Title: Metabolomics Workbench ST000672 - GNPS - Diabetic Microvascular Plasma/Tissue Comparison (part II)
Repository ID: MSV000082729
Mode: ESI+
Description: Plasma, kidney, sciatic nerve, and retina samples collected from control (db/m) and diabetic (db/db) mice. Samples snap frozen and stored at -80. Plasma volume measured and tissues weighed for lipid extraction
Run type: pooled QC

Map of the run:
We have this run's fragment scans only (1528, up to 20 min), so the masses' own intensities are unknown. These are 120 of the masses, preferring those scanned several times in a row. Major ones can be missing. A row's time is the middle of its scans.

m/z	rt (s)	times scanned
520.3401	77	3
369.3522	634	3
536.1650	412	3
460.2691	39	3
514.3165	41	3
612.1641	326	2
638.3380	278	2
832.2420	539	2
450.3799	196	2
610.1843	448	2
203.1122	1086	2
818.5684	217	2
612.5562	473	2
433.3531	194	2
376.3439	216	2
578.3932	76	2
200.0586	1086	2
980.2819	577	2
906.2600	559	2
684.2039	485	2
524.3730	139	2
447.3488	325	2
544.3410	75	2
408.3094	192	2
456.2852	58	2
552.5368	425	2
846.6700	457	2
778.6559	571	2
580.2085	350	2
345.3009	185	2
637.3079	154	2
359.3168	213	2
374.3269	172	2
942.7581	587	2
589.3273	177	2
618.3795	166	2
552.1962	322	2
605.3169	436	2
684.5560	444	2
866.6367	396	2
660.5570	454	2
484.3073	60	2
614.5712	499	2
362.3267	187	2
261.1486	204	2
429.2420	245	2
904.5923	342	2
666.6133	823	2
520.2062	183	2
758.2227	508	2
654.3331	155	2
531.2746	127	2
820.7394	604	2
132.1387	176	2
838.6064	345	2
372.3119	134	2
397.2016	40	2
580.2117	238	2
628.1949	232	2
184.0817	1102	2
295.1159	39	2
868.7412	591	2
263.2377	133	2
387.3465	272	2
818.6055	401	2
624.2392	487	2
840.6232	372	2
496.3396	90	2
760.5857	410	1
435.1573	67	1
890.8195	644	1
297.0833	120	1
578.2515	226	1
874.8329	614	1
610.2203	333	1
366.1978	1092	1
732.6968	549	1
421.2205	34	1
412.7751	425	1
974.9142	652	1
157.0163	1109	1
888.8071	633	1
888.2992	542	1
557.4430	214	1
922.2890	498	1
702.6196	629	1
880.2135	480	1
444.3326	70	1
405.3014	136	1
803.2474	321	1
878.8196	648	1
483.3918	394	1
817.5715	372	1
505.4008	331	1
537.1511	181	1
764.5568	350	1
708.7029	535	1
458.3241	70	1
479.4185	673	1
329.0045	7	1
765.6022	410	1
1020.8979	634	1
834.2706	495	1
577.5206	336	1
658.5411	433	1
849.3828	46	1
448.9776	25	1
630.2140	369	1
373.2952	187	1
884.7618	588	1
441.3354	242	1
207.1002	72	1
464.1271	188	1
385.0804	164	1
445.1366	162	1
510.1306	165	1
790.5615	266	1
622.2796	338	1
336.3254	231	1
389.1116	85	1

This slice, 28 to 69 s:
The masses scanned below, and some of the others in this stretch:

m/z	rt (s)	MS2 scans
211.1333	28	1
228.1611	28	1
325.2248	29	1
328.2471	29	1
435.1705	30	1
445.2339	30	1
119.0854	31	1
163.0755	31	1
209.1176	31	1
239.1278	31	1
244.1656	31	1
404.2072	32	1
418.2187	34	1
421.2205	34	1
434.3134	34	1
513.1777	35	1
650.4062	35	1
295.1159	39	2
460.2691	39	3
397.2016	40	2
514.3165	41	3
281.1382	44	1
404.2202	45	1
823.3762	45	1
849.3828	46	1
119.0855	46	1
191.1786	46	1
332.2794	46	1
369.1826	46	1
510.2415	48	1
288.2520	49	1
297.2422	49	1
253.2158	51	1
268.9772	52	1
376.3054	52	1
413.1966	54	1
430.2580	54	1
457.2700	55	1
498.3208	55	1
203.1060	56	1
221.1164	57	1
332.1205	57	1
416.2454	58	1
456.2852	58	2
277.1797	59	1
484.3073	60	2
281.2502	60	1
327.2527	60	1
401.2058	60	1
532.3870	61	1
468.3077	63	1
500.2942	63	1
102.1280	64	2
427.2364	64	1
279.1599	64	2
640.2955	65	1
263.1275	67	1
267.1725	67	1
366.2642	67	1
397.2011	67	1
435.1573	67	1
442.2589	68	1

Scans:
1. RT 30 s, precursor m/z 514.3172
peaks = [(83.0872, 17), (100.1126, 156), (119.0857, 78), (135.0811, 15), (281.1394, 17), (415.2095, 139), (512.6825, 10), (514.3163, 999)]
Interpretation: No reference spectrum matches. No formula scored well. Fragments with one fitting formula: 119.0857 C9H11+, 100.1126 C6H14N+.

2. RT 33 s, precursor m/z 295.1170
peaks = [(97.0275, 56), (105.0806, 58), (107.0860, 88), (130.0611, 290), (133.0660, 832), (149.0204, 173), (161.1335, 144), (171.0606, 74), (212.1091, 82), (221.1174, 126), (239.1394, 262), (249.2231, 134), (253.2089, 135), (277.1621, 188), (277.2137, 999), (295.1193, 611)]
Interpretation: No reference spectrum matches. No formula scored well. Mass differences fit C2H2O3 to 221.1174. Fragments with one fitting formula: 161.1335 C12H17+, 107.0860 C8H11+.

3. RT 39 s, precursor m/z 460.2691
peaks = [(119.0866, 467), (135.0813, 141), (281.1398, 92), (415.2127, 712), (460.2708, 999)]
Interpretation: Tentative composition C26H38NO6+.
Assigned peaks: 119.0866 = C9H11+; 135.0813 = C9H11O+; 281.1398 = C15H21O5+; 415.2127 = C24H31O6+ (C2H7N lost); 460.2708 = C26H38NO6+ (precursor)

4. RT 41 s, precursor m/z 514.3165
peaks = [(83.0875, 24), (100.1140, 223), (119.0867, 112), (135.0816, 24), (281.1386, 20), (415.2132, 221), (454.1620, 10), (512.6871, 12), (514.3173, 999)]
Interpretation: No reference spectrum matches. No formula scored well. Fragments with one fitting formula: 135.0816 C9H11O+, 119.0867 C9H11+.

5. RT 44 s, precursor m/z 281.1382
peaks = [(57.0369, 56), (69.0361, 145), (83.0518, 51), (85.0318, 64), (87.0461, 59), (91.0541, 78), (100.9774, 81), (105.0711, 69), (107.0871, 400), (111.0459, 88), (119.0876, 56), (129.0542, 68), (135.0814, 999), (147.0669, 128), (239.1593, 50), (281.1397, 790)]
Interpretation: Ion formula C15H21O5+; adduct and structure open. This scan alone may not settle the call.
Assigned peaks: 91.0541 = C7H7+; 105.0711 = C8H9+; 107.0871 = C8H11+; 129.0542 = C6H9O3+; 135.0814 = C9H11O+; 147.0669 = C6H11O4+; 281.1397 = C15H21O5+ (precursor)

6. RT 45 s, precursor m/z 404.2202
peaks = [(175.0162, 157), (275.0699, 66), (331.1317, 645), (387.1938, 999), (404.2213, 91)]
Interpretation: Likely metal adduct ion.

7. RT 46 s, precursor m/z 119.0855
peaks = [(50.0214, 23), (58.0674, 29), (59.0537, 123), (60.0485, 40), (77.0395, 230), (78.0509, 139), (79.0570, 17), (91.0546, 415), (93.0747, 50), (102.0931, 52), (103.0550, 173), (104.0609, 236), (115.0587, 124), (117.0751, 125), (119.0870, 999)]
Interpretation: Tentative composition C9H11+. Possibly formed in the source.

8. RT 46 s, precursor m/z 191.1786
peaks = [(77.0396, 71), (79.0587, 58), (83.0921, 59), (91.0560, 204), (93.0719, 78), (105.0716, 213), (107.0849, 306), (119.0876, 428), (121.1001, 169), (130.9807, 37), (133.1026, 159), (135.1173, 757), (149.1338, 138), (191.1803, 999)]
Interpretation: Tentative composition C14H23+. This scan alone may not settle the call.

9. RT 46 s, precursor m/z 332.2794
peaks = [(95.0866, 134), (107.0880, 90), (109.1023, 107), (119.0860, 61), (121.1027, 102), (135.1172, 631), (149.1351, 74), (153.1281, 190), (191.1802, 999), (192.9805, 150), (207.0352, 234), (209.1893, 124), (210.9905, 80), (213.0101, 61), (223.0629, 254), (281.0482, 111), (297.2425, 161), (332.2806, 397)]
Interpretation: Tentative composition C18H38NO4+. The call may need more than this one scan. Much of the strong signal is not assigned to this ion.

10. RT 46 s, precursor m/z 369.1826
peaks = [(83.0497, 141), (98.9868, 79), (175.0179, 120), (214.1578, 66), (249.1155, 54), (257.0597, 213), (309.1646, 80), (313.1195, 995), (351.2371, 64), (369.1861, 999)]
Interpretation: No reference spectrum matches. Formula candidates: C19H30O5P+, score 0.47. Mass differences fit C4H8 to 313.1195.

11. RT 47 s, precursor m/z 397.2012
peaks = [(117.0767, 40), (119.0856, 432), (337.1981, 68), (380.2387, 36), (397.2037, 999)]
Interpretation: Ion formula C24H29O5+; adduct and structure open. This scan alone may not settle the call.
Assigned peaks: 119.0856 = C9H11+; 397.2037 = C24H29O5+ (precursor)

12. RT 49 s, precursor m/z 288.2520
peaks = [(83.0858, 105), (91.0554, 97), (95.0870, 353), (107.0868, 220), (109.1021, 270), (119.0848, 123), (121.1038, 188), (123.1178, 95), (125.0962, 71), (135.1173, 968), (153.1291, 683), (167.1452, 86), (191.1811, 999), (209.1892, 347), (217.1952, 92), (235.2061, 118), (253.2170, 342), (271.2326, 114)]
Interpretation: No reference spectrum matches. Formula candidates: C16H34NO3+, score 0.77. Top candidate: [M+H]+ of C16H33NO3. Assuming C16H34NO3+: assigned ions: 253.2170 C16H29O2+, 235.2061 C16H27O+, 217.1952 C16H25+, 191.1811 C14H23+, 153.1291 C10H17O+, 135.1173 C10H15+, 125.0962 C8H13O+, 123.1178 C9H15+, 109.1021 C8H13+, 107.0868 C8H11+, 95.0870 C7H11+, 91.0554 C7H7+, 83.0858 C6H11+.

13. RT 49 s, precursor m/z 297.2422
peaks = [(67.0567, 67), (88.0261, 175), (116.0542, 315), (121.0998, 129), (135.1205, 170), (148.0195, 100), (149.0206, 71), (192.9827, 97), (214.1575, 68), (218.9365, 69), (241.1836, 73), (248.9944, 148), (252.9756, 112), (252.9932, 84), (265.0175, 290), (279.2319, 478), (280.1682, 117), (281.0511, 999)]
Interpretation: Tentative composition C18H33O3+. Much of the strong signal is not assigned to this ion.

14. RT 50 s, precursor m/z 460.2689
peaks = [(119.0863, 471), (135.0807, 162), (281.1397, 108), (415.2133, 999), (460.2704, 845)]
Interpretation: Tentative composition C26H38NO6+.
Assigned peaks: 119.0863 = C9H11+; 135.0807 = C9H11O+; 281.1397 = C15H21O5+; 415.2133 = C24H31O6+ (C2H7N lost); 460.2704 = C26H38NO6+ (precursor)

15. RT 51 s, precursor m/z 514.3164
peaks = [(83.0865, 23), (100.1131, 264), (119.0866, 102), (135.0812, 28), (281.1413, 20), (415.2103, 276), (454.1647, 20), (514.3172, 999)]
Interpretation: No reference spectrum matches. Formula candidates: C23H49NO9P+, score 0.18. Fragments with one fitting formula: 119.0866 C9H11+, 100.1131 C6H14N+, 83.0865 C6H11+.

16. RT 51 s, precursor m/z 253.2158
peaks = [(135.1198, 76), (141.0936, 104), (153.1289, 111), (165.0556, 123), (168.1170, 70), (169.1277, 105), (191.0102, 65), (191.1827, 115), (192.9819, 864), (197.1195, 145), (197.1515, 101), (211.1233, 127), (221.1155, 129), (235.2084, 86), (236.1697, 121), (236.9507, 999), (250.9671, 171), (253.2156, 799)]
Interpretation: Tentative composition C16H29O2+. This scan alone may not settle the call.

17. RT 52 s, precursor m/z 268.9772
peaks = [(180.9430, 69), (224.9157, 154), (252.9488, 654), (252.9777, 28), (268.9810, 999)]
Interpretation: Likely inorganic or metal-containing ion.

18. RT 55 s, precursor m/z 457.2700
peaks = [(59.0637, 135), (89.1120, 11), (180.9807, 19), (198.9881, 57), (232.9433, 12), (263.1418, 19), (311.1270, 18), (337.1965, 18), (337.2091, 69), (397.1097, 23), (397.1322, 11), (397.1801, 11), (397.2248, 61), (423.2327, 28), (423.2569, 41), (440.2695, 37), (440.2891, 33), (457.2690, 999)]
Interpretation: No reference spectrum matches. No formula scored well.

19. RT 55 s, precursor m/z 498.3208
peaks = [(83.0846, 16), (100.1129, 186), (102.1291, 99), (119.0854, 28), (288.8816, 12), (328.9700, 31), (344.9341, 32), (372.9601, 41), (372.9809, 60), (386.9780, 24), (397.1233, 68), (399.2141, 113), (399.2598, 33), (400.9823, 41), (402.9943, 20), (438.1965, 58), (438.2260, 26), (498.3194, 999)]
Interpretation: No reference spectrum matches. No formula scored well. Fragments with one fitting formula: 119.0854 C9H11+, 102.1291 C6H16N+, 100.1129 C6H14N+.

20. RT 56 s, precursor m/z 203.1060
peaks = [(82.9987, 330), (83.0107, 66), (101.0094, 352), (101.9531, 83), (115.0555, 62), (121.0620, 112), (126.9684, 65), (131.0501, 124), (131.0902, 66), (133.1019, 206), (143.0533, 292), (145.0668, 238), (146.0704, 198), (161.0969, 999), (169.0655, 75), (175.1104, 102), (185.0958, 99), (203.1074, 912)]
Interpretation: Tentative composition C13H15O2+.

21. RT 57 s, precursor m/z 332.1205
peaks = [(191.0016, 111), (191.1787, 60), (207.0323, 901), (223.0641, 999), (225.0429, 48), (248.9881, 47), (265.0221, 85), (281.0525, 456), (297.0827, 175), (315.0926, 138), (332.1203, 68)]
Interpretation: Likely siloxane background ion.

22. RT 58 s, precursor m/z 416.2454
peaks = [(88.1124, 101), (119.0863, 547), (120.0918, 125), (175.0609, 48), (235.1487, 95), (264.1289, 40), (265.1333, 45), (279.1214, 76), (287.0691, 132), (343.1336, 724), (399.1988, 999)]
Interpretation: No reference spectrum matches. No formula scored well. Fragments with one fitting formula: 119.0863 C9H11+, 88.1124 C5H14N+.

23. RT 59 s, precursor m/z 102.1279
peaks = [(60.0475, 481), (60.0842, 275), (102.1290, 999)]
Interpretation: Tentative composition C6H16N+.

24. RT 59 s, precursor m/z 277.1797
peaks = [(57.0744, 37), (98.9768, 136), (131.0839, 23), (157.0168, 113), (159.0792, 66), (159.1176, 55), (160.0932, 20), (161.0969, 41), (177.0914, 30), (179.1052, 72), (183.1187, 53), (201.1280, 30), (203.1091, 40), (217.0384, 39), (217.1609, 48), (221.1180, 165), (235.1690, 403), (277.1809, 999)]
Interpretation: C17H25O3+; most likely C17H24O3 as [M+H]+. No structure assigned.
Assigned peaks: 159.1176 = C12H15+; 161.0969 = C11H13O+; 177.0914 = C11H13O2+; 183.1187 = C14H15+; 201.1280 = C14H17O+ (C3H8O2 lost); 217.1609 = C15H21O+ (C2H4O2 lost); 221.1180 = C13H17O3+ (C4H8 lost); 235.1690 = C15H23O2+ (C2H2O lost); 277.1809 = C17H25O3+ (precursor)

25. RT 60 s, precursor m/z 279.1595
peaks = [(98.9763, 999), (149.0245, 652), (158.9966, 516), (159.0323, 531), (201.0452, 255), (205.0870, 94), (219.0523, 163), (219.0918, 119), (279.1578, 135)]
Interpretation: Likely calcium adduct ion: CaC10H27N2O4+.

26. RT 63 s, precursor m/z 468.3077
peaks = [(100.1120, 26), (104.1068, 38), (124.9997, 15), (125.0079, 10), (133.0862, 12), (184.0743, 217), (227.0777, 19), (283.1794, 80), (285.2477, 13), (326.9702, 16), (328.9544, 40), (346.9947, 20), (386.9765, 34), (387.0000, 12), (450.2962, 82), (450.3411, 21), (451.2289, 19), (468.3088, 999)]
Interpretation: Fragments are those of a lysophosphatidylcholine. Mass fits LPC 14:0, C22H46NO7P, as [M+H]+. The spectrum gives chain length, not branching or attachment site.
Assigned peaks: 100.1120 = C6H14N+; 104.1068 = C5H14NO+; 124.9997 = C2H6O4P+; 133.0862 = C6H13O3+; 184.0743 = C5H15NO4P+; 468.3088 = C22H47NO7P+ (precursor)

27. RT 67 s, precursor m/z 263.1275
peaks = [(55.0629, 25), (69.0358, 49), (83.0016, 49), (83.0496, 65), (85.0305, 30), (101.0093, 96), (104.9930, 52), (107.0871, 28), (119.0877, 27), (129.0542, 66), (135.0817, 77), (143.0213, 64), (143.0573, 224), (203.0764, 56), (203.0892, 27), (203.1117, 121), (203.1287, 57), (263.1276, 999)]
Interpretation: Tentative composition C15H19O4+. The call may need more than this one scan.

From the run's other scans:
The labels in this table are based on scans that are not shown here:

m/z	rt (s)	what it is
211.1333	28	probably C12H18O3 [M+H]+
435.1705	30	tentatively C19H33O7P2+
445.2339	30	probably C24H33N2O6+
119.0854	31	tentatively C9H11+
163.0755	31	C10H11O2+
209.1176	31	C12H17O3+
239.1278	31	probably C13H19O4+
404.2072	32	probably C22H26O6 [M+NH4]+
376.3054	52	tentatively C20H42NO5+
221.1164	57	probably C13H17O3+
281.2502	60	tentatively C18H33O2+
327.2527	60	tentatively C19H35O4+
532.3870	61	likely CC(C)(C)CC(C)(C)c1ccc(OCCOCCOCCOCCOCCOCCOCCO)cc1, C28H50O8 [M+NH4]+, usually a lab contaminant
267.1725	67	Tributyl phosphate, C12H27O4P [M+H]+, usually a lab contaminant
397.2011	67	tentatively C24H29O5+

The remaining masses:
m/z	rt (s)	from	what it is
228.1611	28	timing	probably [M+NH4]+ of the molecule that gives 211.1333 (C12H18O3)
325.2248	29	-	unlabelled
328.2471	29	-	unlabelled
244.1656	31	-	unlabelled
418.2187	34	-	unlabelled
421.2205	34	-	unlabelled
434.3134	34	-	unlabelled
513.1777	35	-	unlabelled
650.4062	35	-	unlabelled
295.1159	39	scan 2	unlabelled
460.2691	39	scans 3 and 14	tentatively C26H38NO6+
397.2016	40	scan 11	probably C24H29O5+
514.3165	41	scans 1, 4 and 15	unlabelled
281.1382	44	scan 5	probably C15H21O5+
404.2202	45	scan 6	probably a metal adduct ion
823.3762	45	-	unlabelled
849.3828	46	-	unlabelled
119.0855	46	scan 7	tentatively C9H11+
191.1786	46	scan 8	tentatively C14H23+
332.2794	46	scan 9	tentatively C18H38NO4+ (the spectrum may be mixed)
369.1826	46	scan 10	unlabelled
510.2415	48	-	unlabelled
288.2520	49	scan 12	unlabelled
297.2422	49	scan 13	tentatively C18H33O3+ (the spectrum may be mixed)
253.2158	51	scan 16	tentatively C16H29O2+
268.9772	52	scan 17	probably an inorganic or metal-containing ion
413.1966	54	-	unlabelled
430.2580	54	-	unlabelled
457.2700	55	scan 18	unlabelled
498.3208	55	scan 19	unlabelled
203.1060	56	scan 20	tentatively C13H15O2+
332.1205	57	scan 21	probably a siloxane background ion
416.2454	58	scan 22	unlabelled
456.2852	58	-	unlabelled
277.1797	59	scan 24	probably C17H24O3 [M+H]+
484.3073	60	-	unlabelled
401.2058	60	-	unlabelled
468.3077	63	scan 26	LPC 14:0, C22H46NO7P [M+H]+
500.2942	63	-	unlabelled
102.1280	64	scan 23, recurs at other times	tentatively C6H16N+ (perhaps background, or a peak's tail)
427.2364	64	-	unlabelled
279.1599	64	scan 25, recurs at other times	probably a calcium adduct ion (perhaps background, or a peak's tail)
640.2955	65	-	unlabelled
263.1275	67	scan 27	tentatively C15H19O4+
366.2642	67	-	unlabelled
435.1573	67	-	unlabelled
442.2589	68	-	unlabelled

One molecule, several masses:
- At 28 s, 2 masses probably come from one molecule, C12H18O3: 211.1333 [M+H]+ and 228.1611 [M+NH4]+.